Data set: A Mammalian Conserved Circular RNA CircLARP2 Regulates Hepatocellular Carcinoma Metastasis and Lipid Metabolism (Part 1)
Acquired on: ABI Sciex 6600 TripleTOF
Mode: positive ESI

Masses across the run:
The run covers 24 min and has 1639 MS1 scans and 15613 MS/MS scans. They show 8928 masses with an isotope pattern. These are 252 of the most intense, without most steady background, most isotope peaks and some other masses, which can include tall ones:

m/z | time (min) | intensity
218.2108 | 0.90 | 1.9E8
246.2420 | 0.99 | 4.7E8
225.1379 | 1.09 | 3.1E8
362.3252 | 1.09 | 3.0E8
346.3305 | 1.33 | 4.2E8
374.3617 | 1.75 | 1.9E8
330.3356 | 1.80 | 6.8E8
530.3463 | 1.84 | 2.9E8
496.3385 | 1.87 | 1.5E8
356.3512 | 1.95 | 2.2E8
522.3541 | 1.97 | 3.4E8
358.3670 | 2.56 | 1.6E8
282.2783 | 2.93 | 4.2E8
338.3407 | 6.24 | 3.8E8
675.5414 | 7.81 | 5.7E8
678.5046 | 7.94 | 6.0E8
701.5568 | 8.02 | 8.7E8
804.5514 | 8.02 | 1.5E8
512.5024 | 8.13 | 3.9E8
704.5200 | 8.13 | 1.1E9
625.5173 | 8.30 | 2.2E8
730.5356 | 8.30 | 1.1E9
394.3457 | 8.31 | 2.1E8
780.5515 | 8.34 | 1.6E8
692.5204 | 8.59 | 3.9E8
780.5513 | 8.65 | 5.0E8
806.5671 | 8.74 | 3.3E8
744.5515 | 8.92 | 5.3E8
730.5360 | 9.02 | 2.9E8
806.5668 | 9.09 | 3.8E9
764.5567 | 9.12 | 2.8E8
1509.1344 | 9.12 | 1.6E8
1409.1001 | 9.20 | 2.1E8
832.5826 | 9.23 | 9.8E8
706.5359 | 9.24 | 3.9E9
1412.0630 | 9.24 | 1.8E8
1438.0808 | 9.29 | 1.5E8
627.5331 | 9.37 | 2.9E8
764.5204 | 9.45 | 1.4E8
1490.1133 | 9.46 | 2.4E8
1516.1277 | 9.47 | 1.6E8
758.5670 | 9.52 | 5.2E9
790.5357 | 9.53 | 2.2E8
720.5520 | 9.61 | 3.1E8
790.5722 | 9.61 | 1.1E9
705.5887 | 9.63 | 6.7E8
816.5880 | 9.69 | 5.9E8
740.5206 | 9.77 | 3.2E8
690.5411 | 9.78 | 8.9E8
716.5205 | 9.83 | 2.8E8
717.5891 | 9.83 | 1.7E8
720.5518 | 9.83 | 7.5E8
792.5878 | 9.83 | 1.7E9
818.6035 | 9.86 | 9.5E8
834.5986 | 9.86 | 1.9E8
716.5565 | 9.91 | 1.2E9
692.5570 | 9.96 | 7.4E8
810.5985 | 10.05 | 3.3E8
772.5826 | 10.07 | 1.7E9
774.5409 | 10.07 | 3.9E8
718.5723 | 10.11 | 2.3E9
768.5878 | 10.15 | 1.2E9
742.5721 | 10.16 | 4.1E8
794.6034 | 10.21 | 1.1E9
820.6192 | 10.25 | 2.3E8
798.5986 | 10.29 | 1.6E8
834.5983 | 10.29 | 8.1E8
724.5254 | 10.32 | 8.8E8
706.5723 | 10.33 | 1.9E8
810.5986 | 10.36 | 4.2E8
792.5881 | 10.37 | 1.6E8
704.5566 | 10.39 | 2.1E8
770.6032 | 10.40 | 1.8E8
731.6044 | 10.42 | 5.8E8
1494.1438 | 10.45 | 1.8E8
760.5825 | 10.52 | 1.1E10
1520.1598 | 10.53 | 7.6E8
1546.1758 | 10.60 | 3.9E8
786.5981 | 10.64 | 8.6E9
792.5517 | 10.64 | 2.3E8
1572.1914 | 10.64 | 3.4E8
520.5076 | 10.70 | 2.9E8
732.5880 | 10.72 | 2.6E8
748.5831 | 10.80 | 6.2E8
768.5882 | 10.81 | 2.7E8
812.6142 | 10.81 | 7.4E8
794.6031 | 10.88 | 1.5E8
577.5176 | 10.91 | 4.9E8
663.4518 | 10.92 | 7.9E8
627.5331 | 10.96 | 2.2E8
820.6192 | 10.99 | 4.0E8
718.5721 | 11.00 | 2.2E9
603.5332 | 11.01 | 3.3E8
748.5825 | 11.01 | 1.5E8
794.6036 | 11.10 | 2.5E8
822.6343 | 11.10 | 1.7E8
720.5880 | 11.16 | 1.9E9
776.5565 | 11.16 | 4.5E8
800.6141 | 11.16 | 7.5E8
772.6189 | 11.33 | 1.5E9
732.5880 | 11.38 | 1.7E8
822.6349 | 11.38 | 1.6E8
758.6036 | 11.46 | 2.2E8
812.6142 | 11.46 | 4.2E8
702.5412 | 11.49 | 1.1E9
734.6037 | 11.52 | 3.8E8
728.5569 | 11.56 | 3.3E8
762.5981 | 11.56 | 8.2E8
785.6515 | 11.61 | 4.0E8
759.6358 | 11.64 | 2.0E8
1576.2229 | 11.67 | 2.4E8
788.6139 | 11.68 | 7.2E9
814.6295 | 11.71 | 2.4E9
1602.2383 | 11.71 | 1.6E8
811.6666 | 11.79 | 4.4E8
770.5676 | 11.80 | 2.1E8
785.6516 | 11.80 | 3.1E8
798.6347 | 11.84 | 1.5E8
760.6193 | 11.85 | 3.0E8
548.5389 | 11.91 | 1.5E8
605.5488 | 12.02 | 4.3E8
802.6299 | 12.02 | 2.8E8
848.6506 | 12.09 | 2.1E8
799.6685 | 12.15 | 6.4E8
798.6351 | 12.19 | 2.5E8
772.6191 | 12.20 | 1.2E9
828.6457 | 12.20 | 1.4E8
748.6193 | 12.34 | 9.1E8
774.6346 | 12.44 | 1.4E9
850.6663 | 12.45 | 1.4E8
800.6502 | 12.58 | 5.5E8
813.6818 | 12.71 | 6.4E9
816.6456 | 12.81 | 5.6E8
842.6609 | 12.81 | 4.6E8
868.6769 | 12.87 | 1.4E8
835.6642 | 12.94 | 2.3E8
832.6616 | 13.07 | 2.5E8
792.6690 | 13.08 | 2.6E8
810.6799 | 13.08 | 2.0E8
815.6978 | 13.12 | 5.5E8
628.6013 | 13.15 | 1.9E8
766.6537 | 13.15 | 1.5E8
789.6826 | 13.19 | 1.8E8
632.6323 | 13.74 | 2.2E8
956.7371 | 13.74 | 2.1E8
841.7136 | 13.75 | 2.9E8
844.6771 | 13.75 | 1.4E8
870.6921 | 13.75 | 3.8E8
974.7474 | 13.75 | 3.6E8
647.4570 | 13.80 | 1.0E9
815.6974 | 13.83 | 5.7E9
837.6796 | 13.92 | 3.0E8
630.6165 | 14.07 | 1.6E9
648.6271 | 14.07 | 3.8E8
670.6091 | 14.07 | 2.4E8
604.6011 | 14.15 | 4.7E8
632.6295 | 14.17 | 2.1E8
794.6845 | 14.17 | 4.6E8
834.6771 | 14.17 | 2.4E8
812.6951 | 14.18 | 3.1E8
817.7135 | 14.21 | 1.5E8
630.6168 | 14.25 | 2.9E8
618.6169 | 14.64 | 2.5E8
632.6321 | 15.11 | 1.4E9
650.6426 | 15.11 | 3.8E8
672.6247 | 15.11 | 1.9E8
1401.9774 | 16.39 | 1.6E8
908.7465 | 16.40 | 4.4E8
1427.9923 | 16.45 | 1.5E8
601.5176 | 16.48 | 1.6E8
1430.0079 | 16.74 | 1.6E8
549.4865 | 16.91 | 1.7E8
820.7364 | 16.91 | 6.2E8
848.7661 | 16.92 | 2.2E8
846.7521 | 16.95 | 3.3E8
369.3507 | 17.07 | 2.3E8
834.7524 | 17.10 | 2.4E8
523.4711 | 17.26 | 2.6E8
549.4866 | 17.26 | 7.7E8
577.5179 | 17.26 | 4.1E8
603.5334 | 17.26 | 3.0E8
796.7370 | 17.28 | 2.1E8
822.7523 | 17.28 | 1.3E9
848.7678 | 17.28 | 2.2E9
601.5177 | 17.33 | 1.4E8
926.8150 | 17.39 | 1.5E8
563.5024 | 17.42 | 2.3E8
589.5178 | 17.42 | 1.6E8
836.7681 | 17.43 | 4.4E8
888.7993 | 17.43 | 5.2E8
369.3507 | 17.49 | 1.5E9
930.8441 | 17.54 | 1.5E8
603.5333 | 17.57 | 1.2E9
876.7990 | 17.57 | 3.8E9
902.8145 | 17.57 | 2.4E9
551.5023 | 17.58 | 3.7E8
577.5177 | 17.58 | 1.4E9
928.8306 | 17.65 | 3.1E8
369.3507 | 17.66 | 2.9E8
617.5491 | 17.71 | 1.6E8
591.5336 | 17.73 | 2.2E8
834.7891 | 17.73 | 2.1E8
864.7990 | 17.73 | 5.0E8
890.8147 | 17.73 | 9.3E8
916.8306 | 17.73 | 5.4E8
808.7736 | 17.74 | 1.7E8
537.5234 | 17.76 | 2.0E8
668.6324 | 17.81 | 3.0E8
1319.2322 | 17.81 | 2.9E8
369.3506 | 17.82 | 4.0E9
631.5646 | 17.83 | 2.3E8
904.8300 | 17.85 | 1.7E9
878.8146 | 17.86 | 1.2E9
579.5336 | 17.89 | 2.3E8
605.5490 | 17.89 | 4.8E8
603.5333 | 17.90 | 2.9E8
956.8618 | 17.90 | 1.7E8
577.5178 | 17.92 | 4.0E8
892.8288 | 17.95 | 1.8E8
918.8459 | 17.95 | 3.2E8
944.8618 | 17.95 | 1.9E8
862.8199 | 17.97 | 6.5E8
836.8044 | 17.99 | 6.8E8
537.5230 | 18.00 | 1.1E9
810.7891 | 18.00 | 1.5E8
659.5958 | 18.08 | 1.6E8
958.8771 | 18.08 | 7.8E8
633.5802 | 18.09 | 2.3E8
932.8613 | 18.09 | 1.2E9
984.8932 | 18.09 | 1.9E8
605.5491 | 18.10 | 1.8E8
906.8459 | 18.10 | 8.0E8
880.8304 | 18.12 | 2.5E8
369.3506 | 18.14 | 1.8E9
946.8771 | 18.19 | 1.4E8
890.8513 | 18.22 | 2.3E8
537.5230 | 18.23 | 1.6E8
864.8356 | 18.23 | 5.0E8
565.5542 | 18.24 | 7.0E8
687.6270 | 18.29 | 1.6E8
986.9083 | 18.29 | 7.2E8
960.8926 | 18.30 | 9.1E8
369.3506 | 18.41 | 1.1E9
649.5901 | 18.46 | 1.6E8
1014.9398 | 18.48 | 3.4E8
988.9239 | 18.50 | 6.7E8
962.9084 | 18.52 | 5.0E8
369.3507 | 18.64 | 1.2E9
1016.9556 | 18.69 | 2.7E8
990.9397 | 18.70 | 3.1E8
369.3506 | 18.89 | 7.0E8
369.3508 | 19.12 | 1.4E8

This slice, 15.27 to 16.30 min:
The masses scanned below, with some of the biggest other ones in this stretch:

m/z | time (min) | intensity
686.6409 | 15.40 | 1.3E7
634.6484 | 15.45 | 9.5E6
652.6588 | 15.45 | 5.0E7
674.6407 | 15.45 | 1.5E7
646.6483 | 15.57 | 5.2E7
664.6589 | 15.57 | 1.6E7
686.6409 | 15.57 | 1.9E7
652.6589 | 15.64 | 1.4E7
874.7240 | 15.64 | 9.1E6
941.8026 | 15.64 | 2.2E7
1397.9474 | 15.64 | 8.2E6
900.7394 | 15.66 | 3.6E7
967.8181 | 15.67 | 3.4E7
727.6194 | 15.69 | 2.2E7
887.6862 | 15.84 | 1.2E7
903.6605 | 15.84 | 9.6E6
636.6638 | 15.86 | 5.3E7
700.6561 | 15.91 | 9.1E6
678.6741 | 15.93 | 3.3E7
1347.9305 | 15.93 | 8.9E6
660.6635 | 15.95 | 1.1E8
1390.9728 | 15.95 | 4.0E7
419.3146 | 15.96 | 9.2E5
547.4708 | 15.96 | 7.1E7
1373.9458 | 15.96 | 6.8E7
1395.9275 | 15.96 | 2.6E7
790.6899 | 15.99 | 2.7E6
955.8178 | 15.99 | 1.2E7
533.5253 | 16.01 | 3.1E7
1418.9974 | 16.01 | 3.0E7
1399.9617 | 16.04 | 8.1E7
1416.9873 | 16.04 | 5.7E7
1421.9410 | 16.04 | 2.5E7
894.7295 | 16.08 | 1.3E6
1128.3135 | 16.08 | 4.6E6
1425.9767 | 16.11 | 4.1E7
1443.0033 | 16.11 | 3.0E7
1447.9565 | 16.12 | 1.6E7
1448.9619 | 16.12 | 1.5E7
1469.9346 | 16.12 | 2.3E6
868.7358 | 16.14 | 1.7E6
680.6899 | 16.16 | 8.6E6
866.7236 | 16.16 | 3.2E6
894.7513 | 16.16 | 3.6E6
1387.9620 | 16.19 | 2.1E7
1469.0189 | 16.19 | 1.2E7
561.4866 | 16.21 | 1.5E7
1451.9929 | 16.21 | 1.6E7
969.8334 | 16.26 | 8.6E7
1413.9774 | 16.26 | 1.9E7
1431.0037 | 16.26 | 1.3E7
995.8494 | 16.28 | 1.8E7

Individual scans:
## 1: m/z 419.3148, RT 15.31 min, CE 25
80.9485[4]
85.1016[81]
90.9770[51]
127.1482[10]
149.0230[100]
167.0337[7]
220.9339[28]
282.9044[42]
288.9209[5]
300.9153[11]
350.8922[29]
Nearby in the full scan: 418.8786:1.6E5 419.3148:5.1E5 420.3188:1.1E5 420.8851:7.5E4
Assigned product ions: 167.0337 C8H7O4+, 149.0230 C8H5O3+, 127.1482 C9H19+, 85.1016 C6H13+. [M+H]+ of C26H42O4; a weak lead is Diisononyl phthalate, CC(C)CCCCCCOC(=O)c1ccccc1C(=O)OCCCCCCC(C)C or something close to it. (p = 0.60) Class: Benzene and substituted derivatives.

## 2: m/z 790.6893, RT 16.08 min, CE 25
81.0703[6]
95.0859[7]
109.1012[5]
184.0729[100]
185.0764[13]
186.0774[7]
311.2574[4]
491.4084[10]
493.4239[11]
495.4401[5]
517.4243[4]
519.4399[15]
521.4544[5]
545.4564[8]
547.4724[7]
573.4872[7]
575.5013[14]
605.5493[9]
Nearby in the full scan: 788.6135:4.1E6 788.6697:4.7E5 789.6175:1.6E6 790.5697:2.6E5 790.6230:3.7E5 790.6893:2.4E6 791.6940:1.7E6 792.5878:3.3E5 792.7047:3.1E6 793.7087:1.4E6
By mass alone: 109.1012 C8H13+, 95.0859 C7H11+, 81.0703 C6H9+. Formula: undetermined. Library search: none.

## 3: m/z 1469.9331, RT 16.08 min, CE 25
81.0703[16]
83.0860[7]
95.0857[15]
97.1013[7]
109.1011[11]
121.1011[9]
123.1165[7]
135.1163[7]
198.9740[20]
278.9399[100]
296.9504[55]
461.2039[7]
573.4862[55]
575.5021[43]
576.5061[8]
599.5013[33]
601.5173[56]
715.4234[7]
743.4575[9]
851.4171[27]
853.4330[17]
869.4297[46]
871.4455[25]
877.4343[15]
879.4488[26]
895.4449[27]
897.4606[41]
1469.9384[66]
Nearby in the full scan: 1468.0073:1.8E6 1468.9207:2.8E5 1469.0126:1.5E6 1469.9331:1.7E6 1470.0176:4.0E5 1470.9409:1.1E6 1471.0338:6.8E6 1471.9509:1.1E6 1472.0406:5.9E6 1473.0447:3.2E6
By mass alone: 121.1011 C9H13+, 109.1011 C8H13+, 95.0857 C7H11+, 83.0860 C6H11+, 81.0703 C6H9+. Formula: undetermined. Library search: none.

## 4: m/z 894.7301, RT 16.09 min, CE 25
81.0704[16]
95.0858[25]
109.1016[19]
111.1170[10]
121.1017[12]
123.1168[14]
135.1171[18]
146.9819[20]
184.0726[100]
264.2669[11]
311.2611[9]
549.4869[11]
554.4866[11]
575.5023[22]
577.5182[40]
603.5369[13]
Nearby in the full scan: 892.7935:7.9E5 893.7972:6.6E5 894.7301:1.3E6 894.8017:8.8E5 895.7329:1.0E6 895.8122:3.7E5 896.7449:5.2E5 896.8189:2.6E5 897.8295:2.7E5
By mass alone: 135.1171 C10H15+, 123.1168 C9H15+, 109.1016 C8H13+, 95.0858 C7H11+, 81.0704 C6H9+. Formula: undetermined. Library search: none.

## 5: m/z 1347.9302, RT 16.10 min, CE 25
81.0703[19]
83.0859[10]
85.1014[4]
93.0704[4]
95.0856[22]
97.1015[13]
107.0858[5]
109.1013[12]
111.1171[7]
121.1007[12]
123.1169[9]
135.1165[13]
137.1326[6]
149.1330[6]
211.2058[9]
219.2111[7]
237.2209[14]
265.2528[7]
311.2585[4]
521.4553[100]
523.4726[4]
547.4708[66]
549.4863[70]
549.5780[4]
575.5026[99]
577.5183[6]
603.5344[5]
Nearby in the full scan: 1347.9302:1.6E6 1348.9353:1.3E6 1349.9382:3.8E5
Peaks explained: 237.2209 C16H29O+, 97.1015 C7H13+, 95.0856 C7H11+, 81.0703 C6H9+. Ion formula probably C73H137O17P2+. Some main peaks are unassigned, so the spectrum may be mixed.

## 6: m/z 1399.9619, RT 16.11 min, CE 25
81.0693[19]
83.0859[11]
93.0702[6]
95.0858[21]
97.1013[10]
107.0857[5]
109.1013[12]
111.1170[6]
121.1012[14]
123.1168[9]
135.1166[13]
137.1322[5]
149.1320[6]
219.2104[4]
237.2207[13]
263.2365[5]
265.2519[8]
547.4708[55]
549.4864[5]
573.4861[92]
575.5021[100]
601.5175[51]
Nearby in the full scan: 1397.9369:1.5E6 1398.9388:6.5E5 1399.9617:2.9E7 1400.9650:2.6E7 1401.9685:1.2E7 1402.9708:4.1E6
Fragment formulas: 237.2207 C16H29O+, 121.1012 C9H13+, 95.0858 C7H11+, 81.0693 C6H9+. Ion formula probably C77H141O17P2+. Some main peaks are unassigned, so the spectrum may be mixed.

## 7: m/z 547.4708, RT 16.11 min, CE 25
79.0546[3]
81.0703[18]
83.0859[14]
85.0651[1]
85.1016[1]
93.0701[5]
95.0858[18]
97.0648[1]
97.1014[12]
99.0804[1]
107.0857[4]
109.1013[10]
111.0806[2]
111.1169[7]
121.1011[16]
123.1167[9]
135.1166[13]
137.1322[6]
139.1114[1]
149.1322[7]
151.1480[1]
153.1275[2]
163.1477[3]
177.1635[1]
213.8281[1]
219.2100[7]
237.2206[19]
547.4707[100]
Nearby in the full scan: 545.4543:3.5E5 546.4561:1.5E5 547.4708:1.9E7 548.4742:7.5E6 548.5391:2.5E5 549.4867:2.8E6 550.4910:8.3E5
Assigned ions: 237.2206 C16H29O+, 95.0858 C7H11+. Ion formula probably C35H63O4+.

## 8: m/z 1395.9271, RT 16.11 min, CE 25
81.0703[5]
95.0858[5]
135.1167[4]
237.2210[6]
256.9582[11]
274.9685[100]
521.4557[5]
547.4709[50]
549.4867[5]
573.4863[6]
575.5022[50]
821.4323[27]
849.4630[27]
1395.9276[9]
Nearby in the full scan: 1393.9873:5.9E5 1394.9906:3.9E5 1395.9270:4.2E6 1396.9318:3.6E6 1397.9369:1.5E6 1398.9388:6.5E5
Assigned ions: 274.9685 C3H10NaO9P2+, 256.9582 C3H8NaO8P2+, 237.2210 C16H29O+. Likely formula C75H138O17P2 ([M+Na]+, ion C75H138NaO17P2+). Some main peaks are unassigned, so the spectrum may be mixed.

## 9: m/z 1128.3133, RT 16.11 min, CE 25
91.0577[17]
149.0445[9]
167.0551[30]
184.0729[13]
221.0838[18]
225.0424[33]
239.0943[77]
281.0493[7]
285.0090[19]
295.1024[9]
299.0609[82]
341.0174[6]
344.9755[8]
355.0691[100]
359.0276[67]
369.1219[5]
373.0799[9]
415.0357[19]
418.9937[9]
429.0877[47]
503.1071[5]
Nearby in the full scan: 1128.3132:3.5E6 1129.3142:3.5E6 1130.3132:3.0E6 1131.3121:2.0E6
Likely siloxane background ion. (p = 0.95)

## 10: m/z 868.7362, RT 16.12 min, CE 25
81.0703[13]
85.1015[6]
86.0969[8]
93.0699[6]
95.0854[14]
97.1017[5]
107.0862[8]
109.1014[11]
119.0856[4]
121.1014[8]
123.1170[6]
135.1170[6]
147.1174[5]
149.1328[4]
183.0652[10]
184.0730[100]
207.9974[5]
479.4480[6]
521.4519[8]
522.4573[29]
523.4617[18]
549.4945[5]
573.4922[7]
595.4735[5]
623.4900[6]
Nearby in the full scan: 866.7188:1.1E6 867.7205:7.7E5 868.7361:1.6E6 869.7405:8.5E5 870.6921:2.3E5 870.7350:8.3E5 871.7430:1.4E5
By mass alone: 121.1014 C9H13+, 109.1014 C8H13+, 95.0854 C7H11+, 86.0969 C5H12N+, 81.0703 C6H9+. Formula: undetermined. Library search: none.

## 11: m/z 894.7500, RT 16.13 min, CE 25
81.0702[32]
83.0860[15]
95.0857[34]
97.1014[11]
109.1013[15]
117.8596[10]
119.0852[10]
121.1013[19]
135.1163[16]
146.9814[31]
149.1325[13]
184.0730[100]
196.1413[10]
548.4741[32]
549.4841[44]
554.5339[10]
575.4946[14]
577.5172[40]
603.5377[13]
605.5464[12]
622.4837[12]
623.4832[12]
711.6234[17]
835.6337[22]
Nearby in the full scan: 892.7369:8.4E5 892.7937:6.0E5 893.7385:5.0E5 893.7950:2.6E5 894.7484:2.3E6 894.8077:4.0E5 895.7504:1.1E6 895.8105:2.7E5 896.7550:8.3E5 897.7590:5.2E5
By mass alone: 121.1013 C9H13+, 109.1013 C8H13+, 95.0857 C7H11+, 83.0860 C6H11+, 81.0702 C6H9+. Formula: undetermined. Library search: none.

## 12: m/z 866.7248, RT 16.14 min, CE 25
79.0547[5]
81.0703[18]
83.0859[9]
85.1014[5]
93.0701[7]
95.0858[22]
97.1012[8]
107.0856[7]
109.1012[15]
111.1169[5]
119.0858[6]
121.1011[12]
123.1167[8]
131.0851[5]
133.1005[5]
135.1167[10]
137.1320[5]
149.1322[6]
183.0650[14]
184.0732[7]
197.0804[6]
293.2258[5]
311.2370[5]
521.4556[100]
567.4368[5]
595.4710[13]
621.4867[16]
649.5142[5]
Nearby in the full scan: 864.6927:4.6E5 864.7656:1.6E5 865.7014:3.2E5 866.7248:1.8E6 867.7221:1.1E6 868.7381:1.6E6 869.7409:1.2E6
Likely formula C55H92O6 ([M+NH4]+, ion C55H96NO6+). (p = 0.91) Class: Glycerolipids. This scan alone may not settle the call.

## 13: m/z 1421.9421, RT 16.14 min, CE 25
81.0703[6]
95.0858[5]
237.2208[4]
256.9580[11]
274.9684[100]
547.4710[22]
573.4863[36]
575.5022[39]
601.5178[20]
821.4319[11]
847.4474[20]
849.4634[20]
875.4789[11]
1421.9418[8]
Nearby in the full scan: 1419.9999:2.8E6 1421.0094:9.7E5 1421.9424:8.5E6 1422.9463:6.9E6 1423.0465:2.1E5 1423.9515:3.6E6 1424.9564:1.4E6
Appears at about the same time as scan 6, and the two masses fit one molecule, C77H140O17P2, as [M+H]+ there and [M+Na]+ here. The ion is then C77H140NaO17P2+.

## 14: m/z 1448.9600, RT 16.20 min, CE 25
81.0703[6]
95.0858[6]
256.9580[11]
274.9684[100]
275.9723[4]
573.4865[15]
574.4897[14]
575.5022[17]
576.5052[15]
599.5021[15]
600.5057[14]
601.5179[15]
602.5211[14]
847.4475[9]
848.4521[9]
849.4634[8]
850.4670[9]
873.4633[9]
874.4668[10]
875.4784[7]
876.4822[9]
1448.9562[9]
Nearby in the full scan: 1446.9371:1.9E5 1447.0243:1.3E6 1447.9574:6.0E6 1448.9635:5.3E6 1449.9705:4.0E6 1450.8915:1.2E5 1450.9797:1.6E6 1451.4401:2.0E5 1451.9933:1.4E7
By mass alone: 95.0858 C7H11+, 81.0703 C6H9+. Formula: undetermined. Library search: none.

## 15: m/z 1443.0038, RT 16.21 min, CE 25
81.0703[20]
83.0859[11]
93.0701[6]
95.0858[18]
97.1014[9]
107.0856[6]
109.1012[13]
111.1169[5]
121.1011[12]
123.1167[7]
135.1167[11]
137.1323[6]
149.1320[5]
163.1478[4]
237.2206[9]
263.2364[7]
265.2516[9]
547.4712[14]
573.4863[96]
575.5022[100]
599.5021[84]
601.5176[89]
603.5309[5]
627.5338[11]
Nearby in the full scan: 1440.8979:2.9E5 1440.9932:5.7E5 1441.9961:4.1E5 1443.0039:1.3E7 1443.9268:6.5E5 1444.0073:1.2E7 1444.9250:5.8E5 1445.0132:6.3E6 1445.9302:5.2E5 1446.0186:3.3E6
Peaks explained: 95.0858 C7H11+, 81.0703 C6H9+. Ion formula probably C79H146NO17P2+. Some main peaks are unassigned, so the spectrum may be mixed.

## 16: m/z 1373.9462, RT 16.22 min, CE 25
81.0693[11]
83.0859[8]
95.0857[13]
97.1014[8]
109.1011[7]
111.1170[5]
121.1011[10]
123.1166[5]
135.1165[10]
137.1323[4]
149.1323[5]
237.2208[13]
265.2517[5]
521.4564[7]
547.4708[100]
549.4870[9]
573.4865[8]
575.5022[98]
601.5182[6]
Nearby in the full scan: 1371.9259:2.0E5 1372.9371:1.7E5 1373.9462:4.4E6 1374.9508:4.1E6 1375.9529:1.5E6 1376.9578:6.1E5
Comes out with scan 8, and together they fit one molecule, C75H138O17P2, as [M+Na]+ there and [M+H]+ here. So this ion is probably C75H139O17P2+.

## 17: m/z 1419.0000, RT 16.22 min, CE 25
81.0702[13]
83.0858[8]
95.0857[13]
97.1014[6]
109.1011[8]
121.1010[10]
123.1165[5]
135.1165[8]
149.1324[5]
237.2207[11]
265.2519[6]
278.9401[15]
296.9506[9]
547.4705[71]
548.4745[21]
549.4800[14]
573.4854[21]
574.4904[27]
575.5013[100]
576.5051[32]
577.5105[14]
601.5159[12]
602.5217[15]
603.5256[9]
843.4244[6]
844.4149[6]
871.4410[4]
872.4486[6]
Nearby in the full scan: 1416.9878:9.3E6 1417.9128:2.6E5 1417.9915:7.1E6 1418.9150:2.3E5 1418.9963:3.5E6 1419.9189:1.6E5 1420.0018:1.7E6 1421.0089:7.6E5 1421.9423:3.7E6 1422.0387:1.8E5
The ion is C77H146NO17P2+. This scan alone may not settle the call. Some main peaks are unassigned, so the spectrum may be mixed.

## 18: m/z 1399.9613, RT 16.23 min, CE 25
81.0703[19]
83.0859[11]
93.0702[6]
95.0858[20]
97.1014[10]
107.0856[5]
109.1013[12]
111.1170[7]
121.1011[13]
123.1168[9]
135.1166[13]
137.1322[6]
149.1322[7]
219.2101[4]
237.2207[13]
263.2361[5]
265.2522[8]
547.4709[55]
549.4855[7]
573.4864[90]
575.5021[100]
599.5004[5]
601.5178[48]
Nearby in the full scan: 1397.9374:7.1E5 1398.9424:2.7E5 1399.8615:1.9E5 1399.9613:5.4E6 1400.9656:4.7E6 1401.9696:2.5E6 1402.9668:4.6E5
Ion formula probably C77H141O17P2+. Some main peaks are unassigned, so the spectrum may be mixed.

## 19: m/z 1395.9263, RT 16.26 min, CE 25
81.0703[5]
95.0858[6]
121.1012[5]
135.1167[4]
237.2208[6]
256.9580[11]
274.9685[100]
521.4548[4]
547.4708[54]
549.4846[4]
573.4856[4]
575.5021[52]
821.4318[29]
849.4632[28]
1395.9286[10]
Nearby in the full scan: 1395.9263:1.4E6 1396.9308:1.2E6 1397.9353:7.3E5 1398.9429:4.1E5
Assigned ions: 274.9685 C3H10NaO9P2+, 256.9580 C3H8NaO8P2+, 237.2208 C16H29O+, 121.1012 C9H13+, 95.0858 C7H11+, 81.0703 C6H9+. Likely formula C75H138O17P2 ([M+Na]+, ion C75H138NaO17P2+). Some main peaks are unassigned, so the spectrum may be mixed.

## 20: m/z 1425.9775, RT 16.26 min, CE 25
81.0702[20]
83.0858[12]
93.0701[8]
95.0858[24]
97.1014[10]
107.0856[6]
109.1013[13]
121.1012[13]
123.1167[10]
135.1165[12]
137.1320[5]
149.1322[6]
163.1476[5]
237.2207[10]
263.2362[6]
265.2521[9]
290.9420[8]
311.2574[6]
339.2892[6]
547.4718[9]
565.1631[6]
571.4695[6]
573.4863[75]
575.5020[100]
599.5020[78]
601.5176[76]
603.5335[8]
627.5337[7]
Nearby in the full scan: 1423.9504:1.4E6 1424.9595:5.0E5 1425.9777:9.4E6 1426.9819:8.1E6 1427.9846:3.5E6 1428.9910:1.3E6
Comes out with scan 15, and together they fit one molecule, C79H142O17P2, as [M+NH4]+ there and [M+H]+ here. That would make the ion C79H143O17P2+.

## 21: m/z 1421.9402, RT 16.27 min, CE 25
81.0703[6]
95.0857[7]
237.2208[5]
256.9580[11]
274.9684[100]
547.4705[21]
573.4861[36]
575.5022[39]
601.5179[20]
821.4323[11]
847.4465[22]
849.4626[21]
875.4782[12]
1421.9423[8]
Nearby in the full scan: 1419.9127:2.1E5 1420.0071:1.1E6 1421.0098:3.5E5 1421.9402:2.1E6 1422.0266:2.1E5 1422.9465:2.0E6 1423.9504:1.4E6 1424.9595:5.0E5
Elutes with scan 6, and together they fit one molecule, C77H140O17P2, as [M+H]+ there and [M+Na]+ here. The ion is then C77H140NaO17P2+.

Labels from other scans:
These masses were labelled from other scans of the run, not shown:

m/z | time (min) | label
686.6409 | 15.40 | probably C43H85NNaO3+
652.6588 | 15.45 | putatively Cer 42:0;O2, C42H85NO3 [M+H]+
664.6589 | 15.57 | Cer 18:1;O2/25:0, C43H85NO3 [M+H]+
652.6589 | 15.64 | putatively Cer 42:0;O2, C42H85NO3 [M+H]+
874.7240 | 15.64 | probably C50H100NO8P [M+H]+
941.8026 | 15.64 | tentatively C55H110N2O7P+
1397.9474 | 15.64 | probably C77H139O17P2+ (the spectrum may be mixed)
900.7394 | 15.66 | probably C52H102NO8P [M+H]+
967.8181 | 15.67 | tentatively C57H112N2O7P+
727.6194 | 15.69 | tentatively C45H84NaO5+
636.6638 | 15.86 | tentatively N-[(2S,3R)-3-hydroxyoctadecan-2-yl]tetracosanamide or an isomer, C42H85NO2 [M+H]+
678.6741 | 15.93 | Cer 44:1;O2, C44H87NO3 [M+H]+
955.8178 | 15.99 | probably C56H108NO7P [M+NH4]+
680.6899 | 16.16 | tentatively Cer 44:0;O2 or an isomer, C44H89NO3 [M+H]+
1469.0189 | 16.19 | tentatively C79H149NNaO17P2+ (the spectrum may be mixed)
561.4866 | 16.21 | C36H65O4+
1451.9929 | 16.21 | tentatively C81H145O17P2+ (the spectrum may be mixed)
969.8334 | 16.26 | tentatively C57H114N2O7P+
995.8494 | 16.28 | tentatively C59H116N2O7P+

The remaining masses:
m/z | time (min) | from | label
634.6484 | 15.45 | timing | probably [M+H-H2O]+ of the molecule that gives 652.6588 (putatively Cer 42:0;O2)
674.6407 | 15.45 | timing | probably [M+Na]+ of the molecule that gives 652.6588 (putatively Cer 42:0;O2)
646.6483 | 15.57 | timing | probably [M+H-H2O]+ of the molecule that gives 664.6589 (Cer 18:1;O2/25:0)
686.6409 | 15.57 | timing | probably [M+Na]+ of the molecule that gives 664.6589 (Cer 18:1;O2/25:0)
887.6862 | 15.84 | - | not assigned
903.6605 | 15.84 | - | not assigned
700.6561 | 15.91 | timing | probably [M+Na]+ of the molecule that gives 678.6741 (Cer 44:1;O2)
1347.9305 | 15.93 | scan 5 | tentatively C73H137O17P2+ (the spectrum may be mixed)
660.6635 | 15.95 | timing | probably [M+H-H2O]+ of the molecule that gives 678.6741 (Cer 44:1;O2)
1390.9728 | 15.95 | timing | probably [M+NH4]+ of the molecule that gives 1395.9275 (C75H138O17P2)
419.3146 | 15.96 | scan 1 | tentatively Diisononyl phthalate or an isomer, C26H42O4 [M+H]+, usually a lab contaminant
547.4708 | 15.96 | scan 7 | tentatively C35H63O4+
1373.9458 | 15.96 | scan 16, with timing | probably [M+H]+ of the molecule that gives 1395.9275 (C75H138O17P2)
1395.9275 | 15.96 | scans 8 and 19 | probably C75H138O17P2 [M+Na]+ (the spectrum may be mixed)
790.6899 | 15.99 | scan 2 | not assigned
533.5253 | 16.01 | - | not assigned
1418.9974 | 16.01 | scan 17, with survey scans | probably an isotope peak of 1416.9873, and not the ion that its scan alone suggests
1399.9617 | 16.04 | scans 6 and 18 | tentatively C77H141O17P2+ (the spectrum may be mixed), which with 1421.9410 and 1416.9873 fits [M+H]+ of C77H140O17P2
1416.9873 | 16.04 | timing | probably [M+NH4]+ of the molecule that gives 1399.9617 (tentatively C77H140O17P2)
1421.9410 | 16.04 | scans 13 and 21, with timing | probably [M+Na]+ of the molecule that gives 1399.9617 (tentatively C77H140O17P2)
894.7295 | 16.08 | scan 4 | not assigned
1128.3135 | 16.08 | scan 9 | probably a siloxane background ion
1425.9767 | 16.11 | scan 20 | probably C79H143O17P2+ (the spectrum may be mixed), which with 1447.9565 and 1443.0033 fits [M+H]+ of C79H142O17P2
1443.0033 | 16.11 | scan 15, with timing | probably [M+NH4]+ of the molecule that gives 1425.9767 (C79H142O17P2)
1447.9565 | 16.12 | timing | probably [M+Na]+ of the molecule that gives 1425.9767 (C79H142O17P2)
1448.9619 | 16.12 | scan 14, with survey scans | probably an isotope peak of 1447.9565
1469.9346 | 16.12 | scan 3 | not assigned
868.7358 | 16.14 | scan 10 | not assigned
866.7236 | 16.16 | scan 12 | probably C55H92O6 [M+NH4]+
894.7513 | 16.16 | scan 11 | not assigned
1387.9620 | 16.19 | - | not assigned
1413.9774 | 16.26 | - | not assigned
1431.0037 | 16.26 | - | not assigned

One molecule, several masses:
- At 15.45 min, 3 masses probably come from one molecule, putatively Cer 42:0;O2 (C42H85NO3): 652.6588 [M+H]+, 674.6407 [M+Na]+ and 634.6484 [M+H-H2O]+.
- At 15.57 min, 3 masses probably come from one molecule, Cer 18:1;O2/25:0 (C43H85NO3): 664.6589 [M+H]+, 686.6409 [M+Na]+ and 646.6483 [M+H-H2O]+.
- At 15.93 min, 3 masses probably come from one molecule, Cer 44:1;O2 (C44H87NO3): 678.6741 [M+H]+, 700.6561 [M+Na]+ and 660.6635 [M+H-H2O]+.
- At 15.96 min, 3 masses probably come from one molecule, C75H138O17P2: 1395.9275 [M+Na]+, 1373.9458 [M+H]+ and 1390.9728 [M+NH4]+.
- At 16.04 min, 3 masses probably come from one molecule, C77H140O17P2: 1399.9617 [M+H]+, 1421.9410 [M+Na]+ and 1416.9873 [M+NH4]+.
- At 16.11 min, 3 masses probably come from one molecule, C79H142O17P2: 1425.9767 [M+H]+, 1447.9565 [M+Na]+ and 1443.0033 [M+NH4]+.